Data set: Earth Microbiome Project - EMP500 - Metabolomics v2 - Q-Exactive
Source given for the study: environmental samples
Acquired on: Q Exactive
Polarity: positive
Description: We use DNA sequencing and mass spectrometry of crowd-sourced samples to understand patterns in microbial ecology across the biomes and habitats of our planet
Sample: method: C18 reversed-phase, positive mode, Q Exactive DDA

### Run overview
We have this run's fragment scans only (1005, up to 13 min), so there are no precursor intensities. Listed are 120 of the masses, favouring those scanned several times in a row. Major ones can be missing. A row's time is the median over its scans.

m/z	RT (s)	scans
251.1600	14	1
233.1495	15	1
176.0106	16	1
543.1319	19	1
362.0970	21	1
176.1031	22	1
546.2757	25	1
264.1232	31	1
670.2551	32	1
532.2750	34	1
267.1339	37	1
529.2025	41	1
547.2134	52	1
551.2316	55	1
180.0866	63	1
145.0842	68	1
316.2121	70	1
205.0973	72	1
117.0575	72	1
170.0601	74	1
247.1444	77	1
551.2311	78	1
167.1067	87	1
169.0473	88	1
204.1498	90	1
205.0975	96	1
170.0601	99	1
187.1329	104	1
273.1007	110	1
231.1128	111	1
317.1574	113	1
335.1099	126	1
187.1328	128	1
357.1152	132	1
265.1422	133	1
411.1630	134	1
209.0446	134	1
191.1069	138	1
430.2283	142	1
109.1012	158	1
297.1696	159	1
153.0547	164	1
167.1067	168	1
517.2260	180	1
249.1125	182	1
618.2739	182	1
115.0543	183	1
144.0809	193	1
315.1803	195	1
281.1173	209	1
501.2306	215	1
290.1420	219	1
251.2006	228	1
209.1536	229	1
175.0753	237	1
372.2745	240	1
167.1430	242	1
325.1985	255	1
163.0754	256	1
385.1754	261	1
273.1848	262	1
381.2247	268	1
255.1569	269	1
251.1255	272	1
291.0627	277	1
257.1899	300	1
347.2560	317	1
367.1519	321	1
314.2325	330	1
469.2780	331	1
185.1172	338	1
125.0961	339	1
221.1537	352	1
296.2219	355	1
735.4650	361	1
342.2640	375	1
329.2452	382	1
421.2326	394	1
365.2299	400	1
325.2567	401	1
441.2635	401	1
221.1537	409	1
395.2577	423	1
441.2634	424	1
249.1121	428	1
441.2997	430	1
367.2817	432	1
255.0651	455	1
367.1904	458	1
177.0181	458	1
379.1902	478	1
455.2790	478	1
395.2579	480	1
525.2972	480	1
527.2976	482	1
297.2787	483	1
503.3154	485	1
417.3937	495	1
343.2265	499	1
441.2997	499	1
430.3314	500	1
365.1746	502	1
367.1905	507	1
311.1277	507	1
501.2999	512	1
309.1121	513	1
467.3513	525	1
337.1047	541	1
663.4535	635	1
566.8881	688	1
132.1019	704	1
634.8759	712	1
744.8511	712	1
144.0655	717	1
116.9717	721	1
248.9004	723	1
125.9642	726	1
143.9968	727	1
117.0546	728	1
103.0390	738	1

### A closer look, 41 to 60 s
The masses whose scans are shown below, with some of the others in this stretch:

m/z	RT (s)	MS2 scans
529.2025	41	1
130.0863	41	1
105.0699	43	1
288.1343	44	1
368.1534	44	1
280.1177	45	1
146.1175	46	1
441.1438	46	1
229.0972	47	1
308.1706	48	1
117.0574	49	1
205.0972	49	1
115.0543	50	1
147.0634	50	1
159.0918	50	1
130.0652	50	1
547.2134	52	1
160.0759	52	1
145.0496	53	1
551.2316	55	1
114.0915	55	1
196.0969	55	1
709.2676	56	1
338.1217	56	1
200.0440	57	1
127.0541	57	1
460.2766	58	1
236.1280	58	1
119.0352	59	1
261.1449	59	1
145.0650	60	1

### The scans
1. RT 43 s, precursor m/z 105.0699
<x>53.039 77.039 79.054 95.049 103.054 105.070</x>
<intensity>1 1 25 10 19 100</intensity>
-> Fragment formulas: 79.054 C6H7+, 77.039 C6H5+, 53.039 C4H5+. Ion formula C8H9+; adduct and structure open.

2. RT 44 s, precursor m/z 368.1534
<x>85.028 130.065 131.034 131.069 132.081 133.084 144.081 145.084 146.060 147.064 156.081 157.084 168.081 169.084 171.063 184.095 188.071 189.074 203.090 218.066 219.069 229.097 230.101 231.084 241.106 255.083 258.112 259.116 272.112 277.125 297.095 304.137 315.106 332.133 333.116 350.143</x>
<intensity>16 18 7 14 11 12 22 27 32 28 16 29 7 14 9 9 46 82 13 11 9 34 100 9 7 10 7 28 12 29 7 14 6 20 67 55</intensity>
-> Neutral losses: H2O to 350.143, H2O + NH3 to 333.116, 2 H2O to 332.133, CH2O2 + H2O to 304.137. Ion formula probably C17H23N2O7+. What was isolated is the M+1 isotope of that ion.

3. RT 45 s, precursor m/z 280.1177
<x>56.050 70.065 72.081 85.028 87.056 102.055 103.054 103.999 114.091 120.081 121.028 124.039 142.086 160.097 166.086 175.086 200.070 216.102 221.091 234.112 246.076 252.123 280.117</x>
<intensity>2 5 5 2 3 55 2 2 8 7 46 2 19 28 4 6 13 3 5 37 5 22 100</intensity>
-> Neutral losses: CO to 252.123, CH2O2 to 234.112. Ion formula probably C14H18NO5+. Likely class: Carboxylic acids and derivatives. A better scan would help confirm this.
Candidates for C14H19NO6 [M+H-H2O]+, with the chance of each:
  0.22 O=C(O)C(Cc1ccccc1)NCC(=O)C(O)C(O)CO
  0.09 O=C(O)C(Cc1ccccc1)NCC1(O)OCC(O)C1O
  0.69 not listed

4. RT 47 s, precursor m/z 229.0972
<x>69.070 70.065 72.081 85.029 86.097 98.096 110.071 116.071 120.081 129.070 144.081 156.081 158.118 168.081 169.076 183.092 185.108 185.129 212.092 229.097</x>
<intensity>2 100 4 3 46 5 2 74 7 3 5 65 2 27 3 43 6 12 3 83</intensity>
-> Assigned ions: 183.092 C12H11N2+, 156.081 C11H10N+, 70.065 C4H8N+. Ion formula C13H13N2O2+; adduct and structure open.

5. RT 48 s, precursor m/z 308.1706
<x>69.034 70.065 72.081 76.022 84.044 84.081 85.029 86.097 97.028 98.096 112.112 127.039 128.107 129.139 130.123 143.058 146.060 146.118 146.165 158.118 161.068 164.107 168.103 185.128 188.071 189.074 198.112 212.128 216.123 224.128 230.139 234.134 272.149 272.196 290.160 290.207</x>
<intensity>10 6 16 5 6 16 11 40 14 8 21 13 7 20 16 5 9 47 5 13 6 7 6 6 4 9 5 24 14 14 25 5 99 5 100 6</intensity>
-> Assigned product ions: 290.160 C13H24NO6+, 272.149 C13H22NO5+, 146.118 C7H16NO2+. Ion C13H26NO7+, likely [M+H]+ of C13H25NO7; structure open. Likely class: Carboxylic acids and derivatives.

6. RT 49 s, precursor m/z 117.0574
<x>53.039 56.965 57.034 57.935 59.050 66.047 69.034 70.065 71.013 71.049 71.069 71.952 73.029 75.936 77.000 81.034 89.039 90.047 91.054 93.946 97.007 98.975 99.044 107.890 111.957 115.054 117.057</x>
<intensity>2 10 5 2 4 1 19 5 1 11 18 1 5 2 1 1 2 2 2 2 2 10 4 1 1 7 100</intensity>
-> Neutral losses: HCN to 90.047. By mass alone: 89.039 C7H5+. No formula scored well. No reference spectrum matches.

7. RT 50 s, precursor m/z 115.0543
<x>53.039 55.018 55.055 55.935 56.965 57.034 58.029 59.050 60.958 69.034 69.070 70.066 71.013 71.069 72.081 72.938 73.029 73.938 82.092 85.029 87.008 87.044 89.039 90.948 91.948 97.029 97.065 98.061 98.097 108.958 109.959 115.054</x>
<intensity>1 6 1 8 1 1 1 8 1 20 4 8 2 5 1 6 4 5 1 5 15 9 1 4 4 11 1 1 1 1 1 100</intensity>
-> By mass alone: 53.039 C4H5+. No formula scored well. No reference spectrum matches.

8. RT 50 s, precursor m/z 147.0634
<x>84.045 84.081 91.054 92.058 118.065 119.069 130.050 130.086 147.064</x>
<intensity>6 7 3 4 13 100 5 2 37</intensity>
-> Neutral losses: CO to 119.069. Ion formula C9H8NO+; adduct and structure open. What was isolated is the M+1 isotope of that ion.

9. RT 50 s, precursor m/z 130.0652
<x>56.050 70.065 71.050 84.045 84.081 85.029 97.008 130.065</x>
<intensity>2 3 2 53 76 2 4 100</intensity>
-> Ion formula C9H8N+; adduct and structure open. A better scan would help confirm this. Much of the strong signal is not assigned to this ion.

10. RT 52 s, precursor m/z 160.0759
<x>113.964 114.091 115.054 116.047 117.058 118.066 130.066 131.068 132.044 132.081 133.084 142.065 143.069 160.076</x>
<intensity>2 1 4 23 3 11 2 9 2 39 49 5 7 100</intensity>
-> Neutral losses: H2O to 142.065, CO to 132.081, C2H2O to 118.066. Fragments: 142.065 C10H8N+, 132.081 C9H10N+, 130.066 C9H8N+, 118.066 C8H8N+, 115.054 C9H7+. Ion C10H10NO+, likely [M+H]+ of C10H9NO; structure open.

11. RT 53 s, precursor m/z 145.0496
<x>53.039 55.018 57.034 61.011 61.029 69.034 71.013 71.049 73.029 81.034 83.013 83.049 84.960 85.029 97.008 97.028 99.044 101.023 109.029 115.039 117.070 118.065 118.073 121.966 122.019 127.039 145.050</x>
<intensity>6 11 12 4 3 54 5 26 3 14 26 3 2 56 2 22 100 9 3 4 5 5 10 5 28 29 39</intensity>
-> Fragments: 99.044 C5H7O2+, 85.029 C4H5O2+. Level 3: related to the [M+H-H2O]+ ion of Monomethyl glutaric acid, COC(=O)CCCC(=O)O, with +O (+15.9949 Da). 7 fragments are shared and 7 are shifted. That gives C6H9O4+. Probably an extra oxygen (hydroxylated or oxidized form); the site is not known. Treat the relationship as a lead only.

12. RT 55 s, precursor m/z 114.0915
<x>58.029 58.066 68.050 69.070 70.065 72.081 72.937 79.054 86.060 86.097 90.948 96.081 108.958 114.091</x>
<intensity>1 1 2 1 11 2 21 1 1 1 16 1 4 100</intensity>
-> Peaks explained: 72.081 C4H10N+, 70.065 C4H8N+, 68.050 C4H6N+. Ion formula C6H12NO+; adduct and structure open.

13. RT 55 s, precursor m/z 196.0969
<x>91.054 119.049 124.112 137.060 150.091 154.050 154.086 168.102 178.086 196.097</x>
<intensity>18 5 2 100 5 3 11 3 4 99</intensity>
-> Neutral losses: C2H2O to 154.086. Assigned product ions: 154.086 C8H12NO2+, 150.091 C9H12NO+, 137.060 C8H9O2+, 119.049 C8H7O+, 91.054 C7H7+. Likely N-Acetyldopamine, CC(=O)NCCc1ccc(O)c(O)c1 (C10H13NO3, [M+H]+). Likely class: Phenols.
Candidates for C10H13NO3 [M+H]+, with the chance of each:
  0.88 N-Acetyldopamine, CC(=O)NCCc1ccc(O)c(O)c1
  0.12 not listed

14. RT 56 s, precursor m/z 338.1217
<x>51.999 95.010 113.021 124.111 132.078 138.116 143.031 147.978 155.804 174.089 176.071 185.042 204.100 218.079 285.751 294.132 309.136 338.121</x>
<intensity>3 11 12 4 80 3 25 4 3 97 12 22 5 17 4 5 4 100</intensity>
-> Ranked ion formulas (unconfirmed): C14H21NNaO7+ 0.10. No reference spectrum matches.

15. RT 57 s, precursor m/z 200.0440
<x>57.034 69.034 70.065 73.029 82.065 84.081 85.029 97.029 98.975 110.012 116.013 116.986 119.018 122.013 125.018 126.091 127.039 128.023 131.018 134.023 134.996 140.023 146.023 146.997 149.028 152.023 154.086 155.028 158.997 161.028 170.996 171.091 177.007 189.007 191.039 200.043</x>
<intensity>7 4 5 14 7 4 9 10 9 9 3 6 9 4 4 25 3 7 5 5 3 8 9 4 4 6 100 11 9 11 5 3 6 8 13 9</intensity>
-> By mass alone: 97.029 C5H5O2+. No formula scored well. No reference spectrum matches.

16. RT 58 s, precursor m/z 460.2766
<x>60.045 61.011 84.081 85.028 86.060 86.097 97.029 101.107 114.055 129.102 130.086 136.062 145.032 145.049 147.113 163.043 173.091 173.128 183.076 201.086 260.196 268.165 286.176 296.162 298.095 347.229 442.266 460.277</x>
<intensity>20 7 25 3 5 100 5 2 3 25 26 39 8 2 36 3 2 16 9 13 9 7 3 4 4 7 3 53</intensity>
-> Fragment formulas: 136.062 C5H6N5+, 86.097 C5H12N+. Ion C20H38N5O7+, likely [M+H]+ of C20H37N5O7; structure open.
Candidates for C20H37N5O7 [M+H]+, with the chance of each:
  0.11 CCC(C)C(N)C(=O)NC(CCC(=O)O)C(=O)NC(C)C(=O)NC(CCCCN)C(=O)O
  0.04 CCC(C)C(NC(=O)C(C)NC(=O)C(N)CCC(=O)O)C(=O)NC(CCCCN)C(=O)O (in silico)
  0.85 not listed

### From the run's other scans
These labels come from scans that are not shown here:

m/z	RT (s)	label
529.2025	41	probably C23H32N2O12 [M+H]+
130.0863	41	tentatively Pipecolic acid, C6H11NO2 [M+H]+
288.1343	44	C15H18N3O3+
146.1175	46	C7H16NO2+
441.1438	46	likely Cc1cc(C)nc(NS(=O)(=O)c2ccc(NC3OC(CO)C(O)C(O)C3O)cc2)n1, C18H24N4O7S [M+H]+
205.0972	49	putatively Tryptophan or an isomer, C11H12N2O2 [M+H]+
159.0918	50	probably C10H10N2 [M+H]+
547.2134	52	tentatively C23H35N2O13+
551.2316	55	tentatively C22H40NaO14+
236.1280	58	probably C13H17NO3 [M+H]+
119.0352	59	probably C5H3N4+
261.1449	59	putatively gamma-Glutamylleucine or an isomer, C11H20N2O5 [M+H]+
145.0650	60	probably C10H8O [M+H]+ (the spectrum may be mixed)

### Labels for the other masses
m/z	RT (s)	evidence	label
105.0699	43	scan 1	probably C8H9+
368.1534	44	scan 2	perhaps an isotope peak of C17H23N2O7+
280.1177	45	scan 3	tentatively C14H18NO5+
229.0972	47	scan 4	C13H13N2O2+
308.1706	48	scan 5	probably C13H25NO7 [M+H]+
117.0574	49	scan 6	unassigned
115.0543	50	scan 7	unassigned
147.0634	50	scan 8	perhaps an isotope peak of C9H8NO+
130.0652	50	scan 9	probably C9H8N+ (the spectrum may be mixed)
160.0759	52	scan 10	probably C10H9NO [M+H]+
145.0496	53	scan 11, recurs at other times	C6H9O4+ (perhaps background, or a peak's tail)
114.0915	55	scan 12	probably C6H12NO+
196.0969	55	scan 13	likely N-Acetyldopamine, C10H13NO3 [M+H]+
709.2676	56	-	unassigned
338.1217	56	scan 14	unassigned
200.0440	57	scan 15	unassigned
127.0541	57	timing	probably [M+H-H2O]+ of the molecule that gives 145.0650 (C10H8O)
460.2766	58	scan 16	probably C20H37N5O7 [M+H]+

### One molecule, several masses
- At 60 s, 2 masses probably come from one molecule, C10H8O: 145.0650 [M+H]+ and 127.0541 [M+H-H2O]+.